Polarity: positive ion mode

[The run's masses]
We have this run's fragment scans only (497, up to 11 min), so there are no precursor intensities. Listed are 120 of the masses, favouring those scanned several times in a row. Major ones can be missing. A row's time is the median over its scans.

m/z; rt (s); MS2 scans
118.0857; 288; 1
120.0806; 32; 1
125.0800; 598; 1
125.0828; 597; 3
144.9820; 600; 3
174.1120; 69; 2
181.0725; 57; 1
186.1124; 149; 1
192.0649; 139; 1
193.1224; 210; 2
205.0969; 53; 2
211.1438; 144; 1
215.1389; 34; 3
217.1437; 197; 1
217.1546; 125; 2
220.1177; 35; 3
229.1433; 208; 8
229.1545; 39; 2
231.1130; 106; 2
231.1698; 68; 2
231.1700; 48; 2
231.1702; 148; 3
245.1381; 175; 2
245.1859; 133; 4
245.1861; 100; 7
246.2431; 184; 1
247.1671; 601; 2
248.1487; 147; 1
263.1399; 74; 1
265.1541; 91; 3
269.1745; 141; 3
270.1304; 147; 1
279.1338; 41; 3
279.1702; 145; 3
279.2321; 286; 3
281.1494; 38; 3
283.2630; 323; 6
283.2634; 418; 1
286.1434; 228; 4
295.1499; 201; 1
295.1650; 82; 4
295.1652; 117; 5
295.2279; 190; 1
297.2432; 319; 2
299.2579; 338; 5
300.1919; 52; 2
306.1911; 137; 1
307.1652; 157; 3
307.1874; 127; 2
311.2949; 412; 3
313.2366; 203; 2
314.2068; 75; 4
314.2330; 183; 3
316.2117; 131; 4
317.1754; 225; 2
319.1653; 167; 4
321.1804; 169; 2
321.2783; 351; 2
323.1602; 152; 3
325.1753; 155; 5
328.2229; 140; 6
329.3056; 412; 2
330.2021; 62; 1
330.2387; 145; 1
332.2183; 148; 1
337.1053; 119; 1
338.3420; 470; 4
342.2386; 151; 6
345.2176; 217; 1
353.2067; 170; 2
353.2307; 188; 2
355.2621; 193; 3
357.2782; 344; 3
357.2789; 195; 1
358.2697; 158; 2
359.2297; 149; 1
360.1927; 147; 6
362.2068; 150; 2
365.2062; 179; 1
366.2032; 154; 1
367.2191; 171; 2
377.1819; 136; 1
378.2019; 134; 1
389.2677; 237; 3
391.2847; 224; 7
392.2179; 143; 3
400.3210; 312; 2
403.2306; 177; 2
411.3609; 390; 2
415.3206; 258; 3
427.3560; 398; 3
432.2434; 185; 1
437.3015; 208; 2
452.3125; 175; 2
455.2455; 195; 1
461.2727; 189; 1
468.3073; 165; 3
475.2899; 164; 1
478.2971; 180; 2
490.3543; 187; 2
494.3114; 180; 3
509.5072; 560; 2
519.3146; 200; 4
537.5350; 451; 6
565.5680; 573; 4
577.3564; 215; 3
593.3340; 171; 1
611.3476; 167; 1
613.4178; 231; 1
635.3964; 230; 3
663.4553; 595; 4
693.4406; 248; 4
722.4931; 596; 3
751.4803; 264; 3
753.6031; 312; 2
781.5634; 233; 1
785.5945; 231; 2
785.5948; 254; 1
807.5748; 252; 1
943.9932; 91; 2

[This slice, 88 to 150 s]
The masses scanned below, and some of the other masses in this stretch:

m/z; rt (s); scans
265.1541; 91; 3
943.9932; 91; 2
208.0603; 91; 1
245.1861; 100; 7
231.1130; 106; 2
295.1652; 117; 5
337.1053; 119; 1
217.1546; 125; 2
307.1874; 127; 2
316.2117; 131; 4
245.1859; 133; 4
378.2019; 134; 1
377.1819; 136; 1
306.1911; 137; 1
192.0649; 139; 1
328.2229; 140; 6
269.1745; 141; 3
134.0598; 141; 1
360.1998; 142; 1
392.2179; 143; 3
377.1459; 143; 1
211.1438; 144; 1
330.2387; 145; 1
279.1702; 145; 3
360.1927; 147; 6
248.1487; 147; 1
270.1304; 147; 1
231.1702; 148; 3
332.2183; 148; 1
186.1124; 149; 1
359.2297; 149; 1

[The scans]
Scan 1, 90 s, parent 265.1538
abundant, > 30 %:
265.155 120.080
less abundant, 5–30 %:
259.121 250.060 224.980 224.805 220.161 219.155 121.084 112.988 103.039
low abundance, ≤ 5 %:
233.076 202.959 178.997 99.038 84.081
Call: C14H21N2O3+; most likely C14H20N2O3 as [M+H]+. No structure assigned. Estimated probability 0.75.
Annotated peaks: m/z 265.155 C14H21N2O3+ (precursor); m/z 120.080 C8H10N+; m/z 103.039 C4H7O3+
Possible structures for C14H20N2O3 [M+H]+ (probability): 31% Phenylalanylvaline, CC(C)C(NC(=O)C(N)Cc1ccccc1)C(=O)O; 69% none of these

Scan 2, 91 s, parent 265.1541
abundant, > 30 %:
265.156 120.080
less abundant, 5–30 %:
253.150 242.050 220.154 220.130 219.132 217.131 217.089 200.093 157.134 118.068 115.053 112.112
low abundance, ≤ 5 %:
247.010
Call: Best ion formula, uncertain: C14H21N2O3+. A better scan would help confirm this. Estimated probability 0.89.
Annotated peaks: m/z 265.156 C14H21N2O3+ (precursor); m/z 157.134 C8H17N2O+; m/z 120.080 C8H10N+; m/z 115.053 C9H7+; m/z 112.112 C7H14N+

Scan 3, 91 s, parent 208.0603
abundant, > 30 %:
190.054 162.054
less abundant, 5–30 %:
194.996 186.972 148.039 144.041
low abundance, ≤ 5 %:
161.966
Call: C10H10NO4+; most likely C10H9NO4 as [M+H]+. No structure assigned. Estimated probability 0.95.
Annotated peaks: m/z 162.054 C9H8NO2+ loss of CH2O2; m/z 148.039 C8H6NO2+ loss of C2H4O2
Possible structures for C10H9NO4 [M+H]+ (probability): 8% 2-(6-hydroxy-2-oxo-1,3-dihydroindol-3-yl)acetic acid, O=C(O)CC1C(=O)Nc2cc(O)ccc21; 7% 2-(7-hydroxy-2-oxo-1,3-dihydroindol-3-yl)acetic acid, O=C(O)CC1C(=O)Nc2c(O)cccc21; 5% 2-(5-hydroxy-2-oxo-1,3-dihydroindol-3-yl)acetic acid, O=C(O)CC1C(=O)Nc2ccc(O)cc21 (in silico); 80% none of these

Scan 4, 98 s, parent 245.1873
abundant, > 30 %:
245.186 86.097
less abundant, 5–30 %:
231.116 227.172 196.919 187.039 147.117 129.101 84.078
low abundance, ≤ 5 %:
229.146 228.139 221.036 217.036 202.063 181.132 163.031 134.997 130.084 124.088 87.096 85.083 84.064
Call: C12H25N2O3+; most likely C12H24N2O3 as [M+H]+. No structure assigned.

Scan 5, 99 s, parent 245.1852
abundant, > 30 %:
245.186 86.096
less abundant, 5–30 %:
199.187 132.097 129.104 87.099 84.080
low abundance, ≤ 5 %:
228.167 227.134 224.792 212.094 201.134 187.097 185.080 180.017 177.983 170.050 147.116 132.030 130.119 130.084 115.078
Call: C12H25N2O3+; most likely C12H24N2O3 as [M+H]+. No structure assigned. Estimated probability 0.85. Class: Carboxylic acids and derivatives. A better scan would help confirm this.
Annotated peaks: m/z 245.186 C12H25N2O3+ (precursor); m/z 147.116 C11H15+; m/z 86.096 C5H12N+; m/z 84.080 C5H10N+
Possible structures for C12H24N2O3 [M+H]+ (probability): 16% Leucylleucine, CC(C)CC(N)C(=O)NC(CC(C)C)C(=O)O; 6% H-Leu-Ile-OH, CCC(C)C(NC(=O)C(N)CC(C)C)C(=O)O; 3% H-Ile-Leu-OH, CCC(C)C(N)C(=O)NC(CC(C)C)C(=O)O; 75% none of these

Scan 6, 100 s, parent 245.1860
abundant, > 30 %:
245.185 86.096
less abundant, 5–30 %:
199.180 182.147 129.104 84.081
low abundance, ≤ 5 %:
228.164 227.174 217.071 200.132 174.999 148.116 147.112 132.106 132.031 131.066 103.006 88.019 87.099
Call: Likely H-Ile-Leu-OH, CCC(C)C(N)C(=O)NC(CC(C)C)C(=O)O or a close isomer (C12H24N2O3, [M+H]+). Estimated probability 0.71. Class: Carboxylic acids and derivatives.
Annotated peaks: m/z 245.185 C12H25N2O3+ (precursor); m/z 199.180 C11H23N2O+ loss of CH2O2; m/z 147.112 C6H15N2O2+ loss of C6H10O; m/z 86.096 C5H12N+; m/z 84.081 C5H10N+

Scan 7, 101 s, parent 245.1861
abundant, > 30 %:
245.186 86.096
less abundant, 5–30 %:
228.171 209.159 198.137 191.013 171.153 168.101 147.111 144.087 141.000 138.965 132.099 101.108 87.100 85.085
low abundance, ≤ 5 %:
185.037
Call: C12H25N2O3+; most likely C12H24N2O3 as [M+H]+. No structure assigned. Estimated probability 0.90.
Annotated peaks: m/z 245.186 C12H25N2O3+ (precursor); m/z 168.101 C9H14NO2+; m/z 86.096 C5H12N+
Possible structures for C12H24N2O3 [M+H]+ (probability): 17% Leucylleucine, CC(C)CC(N)C(=O)NC(CC(C)C)C(=O)O; 7% H-Leu-Ile-OH, CCC(C)C(NC(=O)C(N)CC(C)C)C(=O)O; 4% 4-methyl-2-(pentylcarbamoylamino)pentanoic acid, CCCCCNC(=O)NC(CC(C)C)C(=O)O; 72% none of these

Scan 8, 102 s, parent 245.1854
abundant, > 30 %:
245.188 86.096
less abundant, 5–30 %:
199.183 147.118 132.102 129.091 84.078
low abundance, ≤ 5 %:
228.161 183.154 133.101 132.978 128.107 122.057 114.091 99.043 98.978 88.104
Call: C12H25N2O3+; most likely C12H24N2O3 as [M+H]+. No structure assigned. Estimated probability 0.82. Class: Carboxylic acids and derivatives. A better scan would help confirm this.
Annotated peaks: m/z 245.188 C12H25N2O3+ (precursor); m/z 132.102 C6H14NO2+; m/z 129.091 C7H13O2+; m/z 114.091 C6H12NO+; m/z 86.096 C5H12N+
Possible structures for C12H24N2O3 [M+H]+ (probability): 8% Leucylleucine, CC(C)CC(N)C(=O)NC(CC(C)C)C(=O)O; 6% H-Leu-Ile-OH, CCC(C)C(NC(=O)C(N)CC(C)C)C(=O)O; 86% none of these

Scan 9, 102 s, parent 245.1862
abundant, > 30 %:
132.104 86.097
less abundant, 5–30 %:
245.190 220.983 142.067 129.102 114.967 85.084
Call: C12H25N2O3+; most likely C12H24N2O3 as [M+H]+. No structure assigned. Estimated probability 0.98. Class: Carboxylic acids and derivatives.
Annotated peaks: m/z 129.102 C6H13N2O+; m/z 86.097 C5H12N+
Possible structures for C12H24N2O3 [M+H]+ (probability): 31% Leucylleucine, CC(C)CC(N)C(=O)NC(CC(C)C)C(=O)O; 8% H-Leu-Ile-OH, CCC(C)C(NC(=O)C(N)CC(C)C)C(=O)O; 3% H-Ile-Leu-OH, CCC(C)C(N)C(=O)NC(CC(C)C)C(=O)O; 58% none of these

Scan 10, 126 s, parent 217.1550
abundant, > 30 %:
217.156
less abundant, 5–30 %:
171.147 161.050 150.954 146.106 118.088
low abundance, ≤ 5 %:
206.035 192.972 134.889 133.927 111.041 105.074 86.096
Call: Best ion formula, uncertain: C10H21N2O3+. This spectrum alone may not be enough to confirm it.

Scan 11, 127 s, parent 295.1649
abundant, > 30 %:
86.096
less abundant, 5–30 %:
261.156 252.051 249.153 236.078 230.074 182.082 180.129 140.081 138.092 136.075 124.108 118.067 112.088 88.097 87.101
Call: C15H23N2O4+; most likely C15H22N2O4 as [M+H]+. No structure assigned. Estimated probability 0.96.
Annotated peaks: m/z 136.075 C8H10NO+; m/z 86.096 C5H12N+
Possible structures for C15H22N2O4 [M+H]+ (probability): 31% H-Leu-Tyr-OH, CC(C)CC(N)C(=O)NC(Cc1ccc(O)cc1)C(=O)O; 10% Ile-Tyr, CCC(C)C(N)C(=O)NC(Cc1ccc(O)cc1)C(=O)O; 59% none of these

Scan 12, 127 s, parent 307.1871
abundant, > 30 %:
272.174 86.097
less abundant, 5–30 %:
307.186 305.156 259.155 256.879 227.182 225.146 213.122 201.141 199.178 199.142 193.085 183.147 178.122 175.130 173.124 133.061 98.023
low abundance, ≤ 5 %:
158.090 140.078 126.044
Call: Fragments with one fitting formula: 98.023 C4H4NO2+, 86.097 C5H12N+. Often a marker: 86.097 (leucine or isoleucine immonium); isomers are possible. Ranked ion formulas (unconfirmed): C13H27N2O6+, score 0.11. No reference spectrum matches.

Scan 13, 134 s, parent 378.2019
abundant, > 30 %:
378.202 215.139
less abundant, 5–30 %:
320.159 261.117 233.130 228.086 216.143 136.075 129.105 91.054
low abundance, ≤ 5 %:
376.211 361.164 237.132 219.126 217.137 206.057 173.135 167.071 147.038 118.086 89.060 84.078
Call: C19H28N3O5+; most likely C19H27N3O5 as [M+H]+. No structure assigned. Estimated probability 0.80.
Annotated peaks: m/z 378.202 C19H28N3O5+ (precursor); m/z 320.159 C16H22N3O4+ loss of C3H6O; m/z 233.130 C13H17N2O2+; m/z 228.086 C10H14NO5+; m/z 215.139 C10H19N2O3+; m/z 167.071 C9H11O3+; m/z 136.075 C8H10NO+; m/z 118.086 C5H12NO2+; m/z 91.054 C7H7+
Possible structures for C19H27N3O5 [M+H]+ (probability): 39% Tyr-Pro-Val, CC(C)C(NC(=O)C1CCCN1C(=O)C(N)Cc1ccc(O)cc1)C(=O)O; 3% CC(C)C(NC(=O)C1CCCN1C(=O)C(N)Cc1ccccc1O)C(=O)O (in silico); 3% CCCC(NC(=O)C1CCCN1C(=O)C(N)Cc1ccc(O)cc1)C(=O)O (in silico); 55% none of these

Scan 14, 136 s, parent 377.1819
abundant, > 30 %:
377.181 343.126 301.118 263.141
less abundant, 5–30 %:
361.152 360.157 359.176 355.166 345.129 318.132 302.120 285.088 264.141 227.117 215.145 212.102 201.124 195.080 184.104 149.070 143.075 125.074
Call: C18H25N4O5+; most likely C18H24N4O5 as [M+H]+. No structure assigned. Estimated probability 0.73.
Annotated peaks: m/z 377.181 C18H25N4O5+ (precursor); m/z 361.152 C17H21N4O5+ loss of CH4; m/z 360.157 C18H22N3O5+ loss of NH3; m/z 301.118 C16H17N2O4+ loss of C2H8N2O; m/z 285.088 C15H13N2O4+; m/z 263.141 C17H17N3+•; m/z 227.117 C14H15N2O+; m/z 212.102 C9H14N3O3+; m/z 201.124 C9H17N2O3+; m/z 195.080 C14H11O+; m/z 149.070 C8H9N2O+
Possible structures for C18H24N4O5 [M+H]+ (probability): 14% Asn-Pro-Phe, NC(=O)CC(N)C(=O)N1CCCC1C(=O)NC(Cc1ccccc1)C(=O)O; 86% none of these

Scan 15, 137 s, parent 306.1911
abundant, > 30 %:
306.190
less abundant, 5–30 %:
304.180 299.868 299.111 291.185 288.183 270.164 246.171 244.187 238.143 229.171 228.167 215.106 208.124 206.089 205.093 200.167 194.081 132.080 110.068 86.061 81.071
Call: Fragments with one fitting formula: 86.061 C4H8NO+. Formula: undetermined. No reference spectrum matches.

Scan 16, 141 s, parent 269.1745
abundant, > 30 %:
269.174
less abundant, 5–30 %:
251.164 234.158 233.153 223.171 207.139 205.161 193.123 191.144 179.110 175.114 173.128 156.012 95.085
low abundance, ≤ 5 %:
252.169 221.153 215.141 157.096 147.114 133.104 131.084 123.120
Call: The ion is C15H25O4+. Estimated probability 0.99.
Annotated peaks: m/z 269.174 C15H25O4+ (precursor); m/z 251.164 C15H23O3+ loss of H2O; m/z 233.153 C15H21O2+ loss of 2 H2O; m/z 221.153 C14H21O2+ loss of CH4O2; m/z 215.141 C15H19O+ loss of 3 H2O; m/z 207.139 C13H19O2+ loss of C2H6O2; m/z 193.123 C12H17O2+ loss of C3H8O2; m/z 191.144 C13H19O+ loss of C2H6O3; m/z 131.084 C10H11+; m/z 95.085 C7H11+

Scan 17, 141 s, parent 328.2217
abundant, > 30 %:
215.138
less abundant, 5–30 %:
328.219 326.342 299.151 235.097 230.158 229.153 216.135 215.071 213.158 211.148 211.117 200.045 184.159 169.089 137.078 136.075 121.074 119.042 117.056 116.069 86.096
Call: C16H30N3O4+; most likely C16H29N3O4 as [M+H]+. No structure assigned. A better scan would help confirm this. Estimated probability 0.77.
Annotated peaks: m/z 229.153 C11H21N2O3+ loss of C5H9NO; m/z 216.135 C9H18N3O3+; m/z 215.138 C10H19N2O3+; m/z 136.075 C8H10NO+; m/z 86.096 C5H12N+
Possible structures for C16H29N3O4 [M+H]+ (probability): 31% Ile-Pro-Val, CCC(C)C(N)C(=O)N1CCCC1C(=O)NC(C(=O)O)C(C)C; 6% Leu-Pro-Val, CC(C)CC(N)C(=O)N1CCCC1C(=O)NC(C(=O)O)C(C)C; 63% none of these

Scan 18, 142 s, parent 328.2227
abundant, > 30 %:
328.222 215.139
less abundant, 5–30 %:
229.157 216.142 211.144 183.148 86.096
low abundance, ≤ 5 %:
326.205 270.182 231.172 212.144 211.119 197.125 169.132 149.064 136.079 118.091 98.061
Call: C16H30N3O4+; most likely C16H29N3O4 as [M+H]+. No structure assigned. Estimated probability 0.99.
Annotated peaks: m/z 328.222 C16H30N3O4+ (precursor); m/z 215.139 C10H19N2O3+; m/z 211.144 C11H19N2O2+; m/z 183.148 C10H19N2O+; m/z 86.096 C5H12N+
Possible structures for C16H29N3O4 [M+H]+ (probability): 45% Ile-Pro-Val, CCC(C)C(N)C(=O)N1CCCC1C(=O)NC(C(=O)O)C(C)C; 7% Leu-Pro-Val, CC(C)CC(N)C(=O)N1CCCC1C(=O)NC(C(=O)O)C(C)C; 48% none of these

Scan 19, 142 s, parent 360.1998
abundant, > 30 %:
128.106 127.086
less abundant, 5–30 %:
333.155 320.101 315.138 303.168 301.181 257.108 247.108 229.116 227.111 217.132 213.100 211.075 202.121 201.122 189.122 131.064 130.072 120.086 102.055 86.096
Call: Fragments with one fitting formula: 102.055 C4H8NO2+, 86.096 C5H12N+. Often a marker: 86.096 (leucine or isoleucine immonium); isomers are possible. Formula: undetermined. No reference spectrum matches.

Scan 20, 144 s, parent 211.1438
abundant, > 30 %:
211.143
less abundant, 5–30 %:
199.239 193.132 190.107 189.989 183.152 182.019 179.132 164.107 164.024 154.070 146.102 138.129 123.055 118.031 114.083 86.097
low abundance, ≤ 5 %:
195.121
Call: Best ion formula, uncertain: C11H19N2O2+.

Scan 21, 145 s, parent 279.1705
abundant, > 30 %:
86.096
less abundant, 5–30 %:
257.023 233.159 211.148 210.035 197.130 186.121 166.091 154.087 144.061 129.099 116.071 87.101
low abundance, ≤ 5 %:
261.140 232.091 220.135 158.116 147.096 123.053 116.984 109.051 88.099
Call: C15H23N2O3+; most likely C15H22N2O3 as [M+H]+. No structure assigned. Estimated probability 0.94.
Annotated peaks: m/z 154.087 C8H12NO2+; m/z 116.071 C5H10NO2+; m/z 86.096 C5H12N+

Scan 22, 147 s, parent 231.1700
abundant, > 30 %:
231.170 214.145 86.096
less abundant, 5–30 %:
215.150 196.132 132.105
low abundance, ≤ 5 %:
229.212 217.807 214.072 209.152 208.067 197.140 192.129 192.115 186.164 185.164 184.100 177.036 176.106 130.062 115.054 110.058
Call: C11H23N2O3+; most likely C11H22N2O3 as [M+H]+. No structure assigned. Estimated probability 0.80.
Annotated peaks: m/z 231.170 C11H23N2O3+ (precursor); m/z 214.145 C11H20NO3+ loss of NH3; m/z 196.132 C11H18NO2+ loss of H2O + NH3; m/z 86.096 C5H12N+

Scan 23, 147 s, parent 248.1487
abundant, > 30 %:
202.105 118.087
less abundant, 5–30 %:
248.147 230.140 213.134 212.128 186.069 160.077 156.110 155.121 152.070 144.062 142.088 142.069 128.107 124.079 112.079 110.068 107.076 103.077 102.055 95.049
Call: Tentatively CCOC(=O)CCNC(=O)C(O)C(C)(C)CO (C11H21NO5, [M+H]+). Estimated probability 0.70. Class: Carboxylic acids and derivatives. A better scan would help confirm this.
Annotated peaks: m/z 248.147 C11H22NO5+ (precursor); m/z 230.140 C11H20NO4+ loss of H2O; m/z 212.128 C11H18NO3+ loss of 2 H2O; m/z 152.070 C8H10NO2+; m/z 128.107 C7H14NO+; m/z 118.087 C5H12NO2+; m/z 102.055 C4H8NO2+; m/z 95.049 C6H7O+
Possible structures for C11H21NO5 [M+H]+ (probability): 70% CCOC(=O)CCNC(=O)C(O)C(C)(C)CO; 30% none of these

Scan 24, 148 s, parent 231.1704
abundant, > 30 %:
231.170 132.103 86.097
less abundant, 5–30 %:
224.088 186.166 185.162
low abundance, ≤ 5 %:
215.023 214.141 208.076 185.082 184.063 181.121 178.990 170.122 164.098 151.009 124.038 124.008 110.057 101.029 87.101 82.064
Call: C11H23N2O3+; most likely C11H22N2O3 as [M+H]+. No structure assigned. Estimated probability 0.94. Class: Carboxylic acids and derivatives.
Annotated peaks: m/z 231.170 C11H23N2O3+ (precursor); m/z 86.097 C5H12N+; m/z 82.064 C5H8N+
Possible structures for C11H22N2O3 [M+H]+ (probability): 21% 2-(5-aminopentanoylamino)-4-methylpentanoic acid, CC(C)CC(NC(=O)CCCCN)C(=O)O; 5% 2-(3-isobutylureido)-3-methylpentanoic acid, CCC(C)C(NC(=O)NCC(C)C)C(=O)O; 4% Valylleucine, CC(C)CC(NC(=O)C(N)C(C)C)C(=O)O; 70% none of these

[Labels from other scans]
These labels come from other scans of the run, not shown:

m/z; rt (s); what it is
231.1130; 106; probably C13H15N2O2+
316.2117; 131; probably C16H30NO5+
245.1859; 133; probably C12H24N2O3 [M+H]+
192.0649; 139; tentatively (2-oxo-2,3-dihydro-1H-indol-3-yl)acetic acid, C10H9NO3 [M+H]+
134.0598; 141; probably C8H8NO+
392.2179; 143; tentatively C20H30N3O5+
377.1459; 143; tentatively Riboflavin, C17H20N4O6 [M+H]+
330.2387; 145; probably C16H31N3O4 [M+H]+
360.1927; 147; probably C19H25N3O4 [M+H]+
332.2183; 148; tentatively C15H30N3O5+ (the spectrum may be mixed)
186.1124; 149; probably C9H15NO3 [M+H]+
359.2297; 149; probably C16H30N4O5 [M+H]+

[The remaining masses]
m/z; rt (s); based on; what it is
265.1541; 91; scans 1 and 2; probably C14H20N2O3 [M+H]+
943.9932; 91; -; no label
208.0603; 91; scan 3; probably C10H9NO4 [M+H]+
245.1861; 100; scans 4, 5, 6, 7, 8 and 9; likely H-Ile-Leu-OH or an isomer, C12H24N2O3 [M+H]+
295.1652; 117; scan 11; probably C15H22N2O4 [M+H]+
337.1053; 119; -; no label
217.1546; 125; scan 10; tentatively C10H21N2O3+
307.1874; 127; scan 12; no label
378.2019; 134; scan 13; probably C19H27N3O5 [M+H]+
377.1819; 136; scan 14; probably C18H24N4O5 [M+H]+
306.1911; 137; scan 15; no label
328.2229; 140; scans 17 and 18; probably C16H29N3O4 [M+H]+
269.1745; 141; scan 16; C15H25O4+
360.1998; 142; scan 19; no label
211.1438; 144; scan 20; tentatively C11H19N2O2+
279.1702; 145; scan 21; probably C15H22N2O3 [M+H]+
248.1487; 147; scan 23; tentatively CCOC(=O)CCNC(=O)C(O)C(C)(C)CO, C11H21NO5 [M+H]+
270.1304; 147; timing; probably [M+Na]+ of the molecule that gives 248.1487 (tentatively CCOC(=O)CCNC(=O)C(O)C(C)(C)CO)
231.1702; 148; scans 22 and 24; probably C11H22N2O3 [M+H]+

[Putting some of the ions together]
- At 147 s, 2 masses probably come from one molecule, tentatively CCOC(=O)CCNC(=O)C(O)C(C)(C)CO (C11H21NO5): 248.1487 [M+H]+ and 270.1304 [M+Na]+.